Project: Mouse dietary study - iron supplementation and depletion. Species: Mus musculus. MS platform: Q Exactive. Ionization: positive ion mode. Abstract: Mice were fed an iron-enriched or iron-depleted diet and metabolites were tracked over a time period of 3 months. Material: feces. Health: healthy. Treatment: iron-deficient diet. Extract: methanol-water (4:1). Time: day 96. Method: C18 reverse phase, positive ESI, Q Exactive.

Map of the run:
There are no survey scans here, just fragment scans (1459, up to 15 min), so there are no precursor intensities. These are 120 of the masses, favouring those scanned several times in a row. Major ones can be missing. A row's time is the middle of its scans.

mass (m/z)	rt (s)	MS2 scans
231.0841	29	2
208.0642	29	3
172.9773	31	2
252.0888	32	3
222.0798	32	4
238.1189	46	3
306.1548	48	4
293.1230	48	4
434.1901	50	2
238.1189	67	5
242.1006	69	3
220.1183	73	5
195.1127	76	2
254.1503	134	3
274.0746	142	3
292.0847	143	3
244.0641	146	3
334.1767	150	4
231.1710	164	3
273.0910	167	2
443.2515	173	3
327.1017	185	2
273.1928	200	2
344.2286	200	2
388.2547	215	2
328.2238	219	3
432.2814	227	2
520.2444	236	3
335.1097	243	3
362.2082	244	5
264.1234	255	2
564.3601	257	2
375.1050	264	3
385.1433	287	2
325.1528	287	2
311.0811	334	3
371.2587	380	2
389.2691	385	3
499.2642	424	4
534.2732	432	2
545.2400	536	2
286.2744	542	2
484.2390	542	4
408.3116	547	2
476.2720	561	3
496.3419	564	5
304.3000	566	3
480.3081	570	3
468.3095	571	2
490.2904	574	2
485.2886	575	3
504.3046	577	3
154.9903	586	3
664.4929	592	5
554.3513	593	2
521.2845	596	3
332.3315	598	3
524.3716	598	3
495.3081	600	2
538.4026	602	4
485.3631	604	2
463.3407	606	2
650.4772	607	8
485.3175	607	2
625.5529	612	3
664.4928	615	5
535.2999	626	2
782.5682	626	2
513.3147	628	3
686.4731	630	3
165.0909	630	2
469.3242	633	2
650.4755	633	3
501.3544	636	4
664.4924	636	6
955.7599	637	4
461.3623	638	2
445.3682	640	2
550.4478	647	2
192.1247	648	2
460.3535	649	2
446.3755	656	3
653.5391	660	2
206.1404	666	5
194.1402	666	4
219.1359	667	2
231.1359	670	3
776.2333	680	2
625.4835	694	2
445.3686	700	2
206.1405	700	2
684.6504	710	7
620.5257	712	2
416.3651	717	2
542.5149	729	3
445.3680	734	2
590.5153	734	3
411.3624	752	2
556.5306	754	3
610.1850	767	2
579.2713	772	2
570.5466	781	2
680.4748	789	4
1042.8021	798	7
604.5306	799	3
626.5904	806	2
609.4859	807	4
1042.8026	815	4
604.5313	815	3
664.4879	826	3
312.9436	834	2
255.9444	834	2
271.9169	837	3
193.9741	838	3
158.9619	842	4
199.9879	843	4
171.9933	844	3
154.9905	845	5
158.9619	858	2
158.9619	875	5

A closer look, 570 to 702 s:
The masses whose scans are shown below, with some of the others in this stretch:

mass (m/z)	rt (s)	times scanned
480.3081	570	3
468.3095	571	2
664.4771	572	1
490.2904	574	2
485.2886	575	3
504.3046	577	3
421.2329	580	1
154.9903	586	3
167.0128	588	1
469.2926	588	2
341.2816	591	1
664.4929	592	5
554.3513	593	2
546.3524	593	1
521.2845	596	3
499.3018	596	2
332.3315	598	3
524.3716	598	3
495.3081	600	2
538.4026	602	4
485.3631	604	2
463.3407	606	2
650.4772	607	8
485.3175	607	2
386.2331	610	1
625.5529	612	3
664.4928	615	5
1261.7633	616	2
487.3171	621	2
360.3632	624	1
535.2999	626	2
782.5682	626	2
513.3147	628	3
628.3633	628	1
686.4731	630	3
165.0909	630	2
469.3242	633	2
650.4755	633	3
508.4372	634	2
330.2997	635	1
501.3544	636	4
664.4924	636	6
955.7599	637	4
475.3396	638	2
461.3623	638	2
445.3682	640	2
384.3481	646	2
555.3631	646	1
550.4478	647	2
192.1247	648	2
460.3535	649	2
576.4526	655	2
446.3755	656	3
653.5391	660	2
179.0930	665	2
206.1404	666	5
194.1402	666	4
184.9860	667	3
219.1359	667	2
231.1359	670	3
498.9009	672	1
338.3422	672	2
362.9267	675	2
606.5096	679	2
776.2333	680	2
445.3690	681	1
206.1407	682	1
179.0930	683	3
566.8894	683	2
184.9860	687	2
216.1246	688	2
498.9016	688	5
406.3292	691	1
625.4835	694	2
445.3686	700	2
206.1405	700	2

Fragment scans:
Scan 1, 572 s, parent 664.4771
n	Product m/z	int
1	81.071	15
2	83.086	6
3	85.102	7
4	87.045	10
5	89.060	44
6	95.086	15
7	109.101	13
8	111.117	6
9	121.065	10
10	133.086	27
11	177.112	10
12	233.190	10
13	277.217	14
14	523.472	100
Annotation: Small ions: 133.086 C6H13O3+, 121.065 C8H9O+, 111.117 C8H15+, 109.101 C8H13+, 95.086 C7H11+, 89.060 C4H9O2+, 87.045 C4H7O2+, 85.102 C6H13+, 83.086 C6H11+, 81.071 C6H9+. Commonly read as 133.086 (polyethylene glycol unit), 89.060 (polyethylene glycol unit), though other structures fit. Formula candidates: C38H66NO8+, score 0.32. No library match.

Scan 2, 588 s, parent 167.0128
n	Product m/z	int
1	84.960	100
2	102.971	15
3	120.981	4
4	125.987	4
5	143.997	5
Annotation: Likely calcium adduct ion: CaC5H7N2O2+. Confidence 0.89.

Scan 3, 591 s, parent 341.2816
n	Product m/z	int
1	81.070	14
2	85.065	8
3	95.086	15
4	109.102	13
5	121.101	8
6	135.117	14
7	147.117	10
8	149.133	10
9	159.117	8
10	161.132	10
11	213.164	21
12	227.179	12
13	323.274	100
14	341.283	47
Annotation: Ion formula probably C24H37O+. Confidence 0.79.
Peak assignments: 341.283 C24H37O+ (precursor); 323.274 C24H35+ loss of H2O; 227.179 C17H23+; 213.164 C16H21+; 161.132 C12H17+; 159.117 C12H15+; 149.133 C11H17+; 147.117 C11H15+; 135.117 C10H15+; 121.101 C9H13+; 109.102 C8H13+; 95.086 C7H11+; 85.065 C5H9O+; 81.070 C6H9+

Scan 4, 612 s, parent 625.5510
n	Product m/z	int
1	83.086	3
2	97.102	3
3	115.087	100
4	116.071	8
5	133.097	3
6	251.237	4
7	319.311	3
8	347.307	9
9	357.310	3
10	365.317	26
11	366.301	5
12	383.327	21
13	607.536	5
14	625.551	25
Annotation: Likely formula C37H72N2O5 ([M+H]+, ion C37H73N2O5+). Confidence 0.96. Likely class: Carboxylic acids and derivatives.
Possible structures for C37H72N2O5 [M+H]+ (probability): Ornithine-containing lipid, CC(C)CCCCCCCCCCCC(=O)OC(CCCCCCCCCCCC(C)C)CC(=O)NC(CCCN)C(=O)O 0.14; CCCCCCCCCCCCCCCC(=O)OC(CCCCCCCC)CCCCCCC(=O)NC(CCCN)C(=O)O 0.04; other 0.82
Peak assignments: 625.551 C37H73N2O5+ (precursor); 383.327 C22H43N2O3+; 366.301 C22H40NO3+; 365.317 C22H41N2O2+; 116.071 C5H10NO2+; 115.087 C5H11N2O+

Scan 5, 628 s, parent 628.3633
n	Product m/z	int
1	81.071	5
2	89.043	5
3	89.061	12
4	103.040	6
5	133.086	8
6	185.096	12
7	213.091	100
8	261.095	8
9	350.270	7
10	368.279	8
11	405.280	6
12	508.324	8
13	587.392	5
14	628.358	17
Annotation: Small ions: 133.086 C6H13O3+, 103.040 C4H7O3+, 89.061 C4H9O2+, 81.071 C6H9+. No confident formula. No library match.

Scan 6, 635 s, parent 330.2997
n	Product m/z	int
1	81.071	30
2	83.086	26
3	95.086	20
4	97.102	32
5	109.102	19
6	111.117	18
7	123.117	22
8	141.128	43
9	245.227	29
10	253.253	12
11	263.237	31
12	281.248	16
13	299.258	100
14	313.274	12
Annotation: Likely formula C19H36O3 ([M+NH4]+, ion C19H40NO3+). Confidence 0.75. Likely class: Fatty Acyls.
Peak assignments: 313.274 C19H37O3+ loss of NH3; 299.258 C18H35O3+ loss of CH5N; 281.248 C18H33O2+; 263.237 C18H31O+; 253.253 C17H33O+ loss of C2H7NO2; 245.227 C18H29+; 141.128 C9H17O+; 123.117 C9H15+; 111.117 C8H15+; 109.102 C8H13+; 97.102 C7H13+; 95.086 C7H11+; 83.086 C6H11+; 81.071 C6H9+

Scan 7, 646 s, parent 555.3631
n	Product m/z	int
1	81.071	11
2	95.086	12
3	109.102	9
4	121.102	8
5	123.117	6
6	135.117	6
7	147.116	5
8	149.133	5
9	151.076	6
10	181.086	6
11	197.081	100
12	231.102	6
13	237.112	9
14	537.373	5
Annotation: Small ions: 135.117 C10H15+, 123.117 C9H15+, 121.102 C9H13+, 109.102 C8H13+, 95.086 C7H11+, 81.071 C6H9+. Formula candidates: C29H51N2O8+, score 0.13. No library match.

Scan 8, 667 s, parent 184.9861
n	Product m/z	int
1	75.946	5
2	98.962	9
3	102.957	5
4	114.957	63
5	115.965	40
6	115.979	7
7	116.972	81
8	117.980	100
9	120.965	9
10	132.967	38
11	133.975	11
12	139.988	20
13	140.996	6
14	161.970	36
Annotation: Reads as inorganic or metal-containing ion. Confidence 0.80.

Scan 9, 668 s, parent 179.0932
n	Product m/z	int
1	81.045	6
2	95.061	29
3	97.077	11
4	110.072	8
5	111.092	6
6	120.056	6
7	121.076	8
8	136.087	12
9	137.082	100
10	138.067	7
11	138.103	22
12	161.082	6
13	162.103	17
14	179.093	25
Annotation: Likely formula C8H10N4O ([M+H]+, ion C8H11N4O+). Confidence 0.81.
Peak assignments: 179.093 C8H11N4O+ (precursor); 161.082 C8H9N4+ loss of H2O; 138.067 C6H8N3O+ loss of C2H3N; 137.082 C6H9N4+ loss of C2H2O; 136.087 C7H10N3+ loss of HNCO; 121.076 C7H9N2+ loss of CH2N2O; 120.056 C6H6N3+ loss of C2H5NO; 111.092 C6H11N2+ loss of C2N2O; 110.072 C5H8N3+ loss of C3H3NO; 97.077 C5H9N2+ loss of C3H2N2O; 95.061 C5H7N2+ loss of C3H4N2O; 81.045 C4H5N2+ loss of C4H6N2O

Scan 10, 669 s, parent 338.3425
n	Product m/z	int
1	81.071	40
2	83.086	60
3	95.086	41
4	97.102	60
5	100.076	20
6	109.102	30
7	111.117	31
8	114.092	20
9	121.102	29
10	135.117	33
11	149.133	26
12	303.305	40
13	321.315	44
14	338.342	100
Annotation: Likely formula C22H43NO ([M+H]+, ion C22H44NO+). Confidence 0.98.
Peak assignments: 338.342 C22H44NO+ (precursor); 321.315 C22H41O+ loss of NH3; 303.305 C22H39+ loss of H2O + NH3; 149.133 C11H17+; 135.117 C10H15+; 121.102 C9H13+; 114.092 C6H12NO+; 111.117 C8H15+; 109.102 C8H13+; 100.076 C5H10NO+; 97.102 C7H13+; 95.086 C7H11+; 83.086 C6H11+; 81.071 C6H9+

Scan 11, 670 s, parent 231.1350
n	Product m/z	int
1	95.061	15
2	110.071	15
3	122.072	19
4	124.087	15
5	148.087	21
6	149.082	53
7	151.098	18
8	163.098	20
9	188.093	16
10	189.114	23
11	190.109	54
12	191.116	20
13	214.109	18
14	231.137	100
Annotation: Ion formula probably C11H15N6+. Another ion of the same compound would help confirm this. Confidence 0.87.
Peak assignments: 231.137 C11H15N6+ (precursor); 214.109 C11H12N5+ loss of NH3; 191.116 C9H13N5+•; 190.109 C9H12N5+ loss of C2H3N; 189.114 C10H13N4+ loss of CH2N2; 188.093 C9H10N5+ loss of C2H5N; 163.098 C8H11N4+ loss of C3H4N2; 151.098 C7H11N4+ loss of C4H4N2; 149.082 C7H9N4+ loss of C4H6N2; 148.087 C8H10N3+ loss of C3H5N3; 124.087 C6H10N3+; 122.072 C6H8N3+; 110.071 C5H8N3+; 95.061 C5H7N2+

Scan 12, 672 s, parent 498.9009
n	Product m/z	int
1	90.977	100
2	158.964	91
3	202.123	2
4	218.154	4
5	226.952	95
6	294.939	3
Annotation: Reads as salt cluster ion. Confidence 0.96.

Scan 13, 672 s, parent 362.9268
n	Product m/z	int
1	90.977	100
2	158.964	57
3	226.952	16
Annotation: Reads as salt cluster ion. Confidence 0.94.

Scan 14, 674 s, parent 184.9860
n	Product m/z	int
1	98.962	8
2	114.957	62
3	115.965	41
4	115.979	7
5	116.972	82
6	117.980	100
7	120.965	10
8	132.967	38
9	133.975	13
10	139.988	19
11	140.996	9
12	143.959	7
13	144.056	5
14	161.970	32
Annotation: Reads as inorganic or metal-containing ion. Confidence 0.80.

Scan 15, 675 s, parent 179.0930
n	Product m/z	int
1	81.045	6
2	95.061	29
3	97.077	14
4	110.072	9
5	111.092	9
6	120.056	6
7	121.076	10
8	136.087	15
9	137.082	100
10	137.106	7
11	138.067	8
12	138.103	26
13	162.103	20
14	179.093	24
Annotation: Likely formula C8H10N4O ([M+H]+, ion C8H11N4O+). Confidence 0.81.
Peak assignments: 179.093 C8H11N4O+ (precursor); 138.067 C6H8N3O+ loss of C2H3N; 137.082 C6H9N4+ loss of C2H2O; 136.087 C7H10N3+ loss of HNCO; 121.076 C7H9N2+ loss of CH2N2O; 120.056 C6H6N3+ loss of C2H5NO; 111.092 C6H11N2+ loss of C2N2O; 110.072 C5H8N3+ loss of C3H3NO; 97.077 C5H9N2+ loss of C3H2N2O; 95.061 C5H7N2+ loss of C3H4N2O; 81.045 C4H5N2+ loss of C4H6N2O

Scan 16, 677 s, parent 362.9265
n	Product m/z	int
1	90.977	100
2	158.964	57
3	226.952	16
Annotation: Reads as salt cluster ion. Confidence 0.94.

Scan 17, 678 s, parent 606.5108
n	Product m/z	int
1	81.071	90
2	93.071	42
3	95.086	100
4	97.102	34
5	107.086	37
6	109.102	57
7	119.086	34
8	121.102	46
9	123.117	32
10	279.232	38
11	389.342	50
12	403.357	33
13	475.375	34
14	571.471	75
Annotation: Likely formula C37H64O5 ([M+NH4]+, ion C37H68NO5+). Confidence 0.70.
Peak assignments: 403.357 C27H47O2+; 389.342 C26H45O2+; 279.232 C18H31O2+; 123.117 C9H15+; 121.102 C9H13+; 119.086 C9H11+; 109.102 C8H13+; 107.086 C8H11+; 97.102 C7H13+; 95.086 C7H11+; 93.071 C7H9+; 81.071 C6H9+

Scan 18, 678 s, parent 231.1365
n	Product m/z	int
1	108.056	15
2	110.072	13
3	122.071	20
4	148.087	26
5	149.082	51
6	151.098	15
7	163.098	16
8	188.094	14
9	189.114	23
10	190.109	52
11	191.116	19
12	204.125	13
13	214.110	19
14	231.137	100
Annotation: Ion formula probably C11H15N6+. Another ion of the same compound would help confirm this. Confidence 0.81.
Peak assignments: 231.137 C11H15N6+ (precursor); 214.110 C11H12N5+ loss of NH3; 204.125 C10H14N5+ loss of HCN; 190.109 C9H12N5+ loss of C2H3N; 189.114 C10H13N4+ loss of CH2N2; 188.094 C9H10N5+ loss of C2H5N; 163.098 C8H11N4+ loss of C3H4N2; 151.098 C7H11N4+ loss of C4H4N2; 149.082 C7H9N4+ loss of C4H6N2; 148.087 C8H10N3+ loss of C3H5N3; 122.071 C6H8N3+; 110.072 C5H8N3+; 108.056 C5H6N3+

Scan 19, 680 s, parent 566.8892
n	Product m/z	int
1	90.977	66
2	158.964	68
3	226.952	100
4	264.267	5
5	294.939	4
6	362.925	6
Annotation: Reads as salt cluster ion. Confidence 0.80.

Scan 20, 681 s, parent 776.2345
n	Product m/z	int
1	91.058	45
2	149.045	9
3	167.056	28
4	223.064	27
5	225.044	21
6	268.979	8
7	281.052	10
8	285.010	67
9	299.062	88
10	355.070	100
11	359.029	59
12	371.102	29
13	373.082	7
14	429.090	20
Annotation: Reads as siloxane background ion. Confidence 0.95.

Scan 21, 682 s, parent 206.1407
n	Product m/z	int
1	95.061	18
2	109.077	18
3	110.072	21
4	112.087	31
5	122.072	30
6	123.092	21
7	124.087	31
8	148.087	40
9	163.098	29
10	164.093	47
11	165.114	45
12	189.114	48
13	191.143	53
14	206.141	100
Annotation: Ion formula C10H16N5+; adduct and structure open. Confidence 0.97.
Peak assignments: 206.141 C10H16N5+ (precursor); 189.114 C10H13N4+ loss of NH3; 165.114 C8H13N4+ loss of C2H3N; 164.093 C7H10N5+ loss of C3H6; 163.098 C8H11N4+ loss of C2H5N; 148.087 C8H10N3+ loss of C2H6N2; 124.087 C6H10N3+ loss of C4H6N2; 123.092 C7H11N2+ loss of C3H5N3; 122.072 C6H8N3+ loss of C4H8N2; 112.087 C5H10N3+ loss of C5H6N2; 110.072 C5H8N3+ loss of C5H8N2; 109.077 C6H9N2+ loss of C4H7N3; 95.061 C5H7N2+

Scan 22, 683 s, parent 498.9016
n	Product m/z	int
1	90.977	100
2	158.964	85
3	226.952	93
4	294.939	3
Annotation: Reads as salt cluster ion. Confidence 0.96.

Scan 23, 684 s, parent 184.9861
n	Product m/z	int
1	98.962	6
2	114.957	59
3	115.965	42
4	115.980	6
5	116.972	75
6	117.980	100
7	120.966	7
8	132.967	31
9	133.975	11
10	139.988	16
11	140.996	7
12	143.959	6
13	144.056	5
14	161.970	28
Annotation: Reads as inorganic or metal-containing ion. Confidence 0.80.

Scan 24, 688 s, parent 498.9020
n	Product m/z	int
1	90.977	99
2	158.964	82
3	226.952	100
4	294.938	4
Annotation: Reads as salt cluster ion. Confidence 0.96.

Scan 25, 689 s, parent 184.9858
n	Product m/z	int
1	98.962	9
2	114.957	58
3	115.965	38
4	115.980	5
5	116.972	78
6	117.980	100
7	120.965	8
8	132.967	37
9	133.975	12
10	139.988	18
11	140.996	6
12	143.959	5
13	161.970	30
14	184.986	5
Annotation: Reads as inorganic or metal-containing ion. Confidence 0.80.

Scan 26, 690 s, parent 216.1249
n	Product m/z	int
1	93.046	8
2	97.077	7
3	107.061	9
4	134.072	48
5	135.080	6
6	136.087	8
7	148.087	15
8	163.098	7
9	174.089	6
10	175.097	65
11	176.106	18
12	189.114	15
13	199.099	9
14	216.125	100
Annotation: Ion formula C11H14N5+; adduct and structure open. Confidence 1.00.
Peak assignments: 216.125 C11H14N5+ (precursor); 199.099 C11H11N4+ loss of NH3; 189.114 C10H13N4+ loss of HCN; 176.106 C9H12N4+•; 163.098 C8H11N4+ loss of C3H3N; 148.087 C8H10N3+ loss of C3H4N2; 136.087 C7H10N3+ loss of C4H4N2; 134.072 C7H8N3+ loss of C4H6N2; 107.061 C6H7N2+; 97.077 C5H9N2+; 93.046 C5H5N2+

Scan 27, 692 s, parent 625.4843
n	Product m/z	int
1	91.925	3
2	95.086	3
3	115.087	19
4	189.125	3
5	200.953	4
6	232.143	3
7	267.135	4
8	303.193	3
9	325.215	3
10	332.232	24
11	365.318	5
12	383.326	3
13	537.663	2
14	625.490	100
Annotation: Small ions: 115.087 C5H11N2O+, 95.086 C7H11+. No confident formula. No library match.

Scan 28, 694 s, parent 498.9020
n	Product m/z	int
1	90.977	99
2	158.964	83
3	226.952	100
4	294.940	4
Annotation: Reads as salt cluster ion. Confidence 0.96.

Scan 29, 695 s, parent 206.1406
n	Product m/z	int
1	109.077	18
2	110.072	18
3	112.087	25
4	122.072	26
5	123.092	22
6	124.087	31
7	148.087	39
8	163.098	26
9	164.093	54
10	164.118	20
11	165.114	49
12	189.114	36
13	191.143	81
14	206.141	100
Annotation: Ion formula C10H16N5+; adduct and structure open. Confidence 0.97.
Peak assignments: 206.141 C10H16N5+ (precursor); 189.114 C10H13N4+ loss of NH3; 165.114 C8H13N4+ loss of C2H3N; 164.093 C7H10N5+ loss of C3H6; 163.098 C8H11N4+ loss of C2H5N; 148.087 C8H10N3+ loss of C2H6N2; 124.087 C6H10N3+ loss of C4H6N2; 123.092 C7H11N2+ loss of C3H5N3; 122.072 C6H8N3+ loss of C4H8N2; 112.087 C5H10N3+ loss of C5H6N2; 110.072 C5H8N3+ loss of C5H8N2; 109.077 C6H9N2+ loss of C4H7N3

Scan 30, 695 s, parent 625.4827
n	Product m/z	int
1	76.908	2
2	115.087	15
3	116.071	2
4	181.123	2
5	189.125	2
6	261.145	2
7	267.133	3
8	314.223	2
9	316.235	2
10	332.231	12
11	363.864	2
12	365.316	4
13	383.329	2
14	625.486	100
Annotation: Ion formula probably C38H66NaO5+. Another ion of the same compound would help confirm this.

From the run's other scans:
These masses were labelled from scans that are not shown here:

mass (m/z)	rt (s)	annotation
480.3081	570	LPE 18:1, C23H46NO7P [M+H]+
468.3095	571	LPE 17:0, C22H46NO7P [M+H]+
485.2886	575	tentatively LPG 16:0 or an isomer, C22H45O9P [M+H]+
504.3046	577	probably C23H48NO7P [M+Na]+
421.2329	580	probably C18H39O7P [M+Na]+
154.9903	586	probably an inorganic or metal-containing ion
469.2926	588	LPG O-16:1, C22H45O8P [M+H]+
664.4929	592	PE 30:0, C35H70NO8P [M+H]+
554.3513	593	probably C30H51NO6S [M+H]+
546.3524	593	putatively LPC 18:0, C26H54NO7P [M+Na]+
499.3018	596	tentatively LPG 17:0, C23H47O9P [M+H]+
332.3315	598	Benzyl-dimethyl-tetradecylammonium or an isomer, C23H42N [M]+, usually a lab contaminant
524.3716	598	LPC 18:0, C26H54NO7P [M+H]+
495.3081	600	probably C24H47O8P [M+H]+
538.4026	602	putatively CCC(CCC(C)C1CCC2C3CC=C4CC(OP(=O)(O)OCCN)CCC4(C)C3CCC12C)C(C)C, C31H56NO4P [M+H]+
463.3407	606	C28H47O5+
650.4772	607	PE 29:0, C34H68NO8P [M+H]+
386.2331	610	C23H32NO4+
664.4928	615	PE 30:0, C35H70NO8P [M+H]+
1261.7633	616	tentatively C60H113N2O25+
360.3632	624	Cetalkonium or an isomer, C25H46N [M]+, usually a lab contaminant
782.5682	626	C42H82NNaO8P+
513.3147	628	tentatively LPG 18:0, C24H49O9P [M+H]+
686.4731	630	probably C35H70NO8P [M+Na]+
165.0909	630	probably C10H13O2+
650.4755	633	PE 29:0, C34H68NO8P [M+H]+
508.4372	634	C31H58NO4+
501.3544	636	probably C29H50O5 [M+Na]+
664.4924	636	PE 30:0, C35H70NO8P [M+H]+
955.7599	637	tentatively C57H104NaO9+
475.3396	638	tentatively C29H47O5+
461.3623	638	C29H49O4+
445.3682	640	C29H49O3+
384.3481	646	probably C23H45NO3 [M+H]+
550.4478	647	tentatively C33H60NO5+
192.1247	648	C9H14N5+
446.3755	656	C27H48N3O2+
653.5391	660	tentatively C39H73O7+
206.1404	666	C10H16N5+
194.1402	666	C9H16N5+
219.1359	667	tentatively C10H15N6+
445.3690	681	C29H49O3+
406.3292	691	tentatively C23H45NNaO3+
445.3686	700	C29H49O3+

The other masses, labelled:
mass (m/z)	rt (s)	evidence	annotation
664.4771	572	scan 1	unassigned
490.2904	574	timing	probably [M+Na]+ of the molecule that gives 468.3095 (LPE 17:0)
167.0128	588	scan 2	probably a calcium adduct ion
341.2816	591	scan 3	tentatively C24H37O+
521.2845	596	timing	probably [M+Na]+ of the molecule that gives 499.3018 (tentatively LPG 17:0)
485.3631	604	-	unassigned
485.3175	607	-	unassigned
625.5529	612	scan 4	probably C37H72N2O5 [M+H]+
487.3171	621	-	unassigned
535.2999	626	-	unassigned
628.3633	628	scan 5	unassigned
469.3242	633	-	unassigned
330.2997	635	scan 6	probably C19H36O3 [M+NH4]+
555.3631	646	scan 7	unassigned
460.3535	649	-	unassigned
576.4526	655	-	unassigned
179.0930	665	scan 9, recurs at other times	probably C8H10N4O [M+H]+ (perhaps background, or a peak's tail)
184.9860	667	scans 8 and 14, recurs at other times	probably an inorganic or metal-containing ion (perhaps background, or a peak's tail)
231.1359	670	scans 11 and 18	tentatively C11H15N6+
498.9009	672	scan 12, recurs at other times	probably a salt cluster ion (perhaps background, or a peak's tail)
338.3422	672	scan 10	probably C22H43NO [M+H]+
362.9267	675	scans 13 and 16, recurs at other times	probably a salt cluster ion (perhaps background, or a peak's tail)
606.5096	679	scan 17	probably C37H64O5 [M+NH4]+
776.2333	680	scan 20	probably a siloxane background ion
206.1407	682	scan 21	C10H16N5+
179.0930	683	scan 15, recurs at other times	probably C8H10N4O [M+H]+ (perhaps background, or a peak's tail)
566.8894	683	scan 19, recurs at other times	probably a salt cluster ion (perhaps background, or a peak's tail)
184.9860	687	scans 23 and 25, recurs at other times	probably an inorganic or metal-containing ion (perhaps background, or a peak's tail)
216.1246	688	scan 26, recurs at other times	C11H14N5+ (perhaps background, or a peak's tail)
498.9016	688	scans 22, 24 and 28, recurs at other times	probably a salt cluster ion (perhaps background, or a peak's tail)
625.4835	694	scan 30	tentatively C38H66NaO5+
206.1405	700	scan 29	C10H16N5+

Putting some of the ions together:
- At 571 s, 2 masses probably come from one molecule, LPE 17:0 (C22H46NO7P): 468.3095 [M+H]+ and 490.2904 [M+Na]+.
- At 596 s, 2 masses probably come from one molecule, tentatively LPG 17:0 (C23H47O9P): 499.3018 [M+H]+ and 521.2845 [M+Na]+.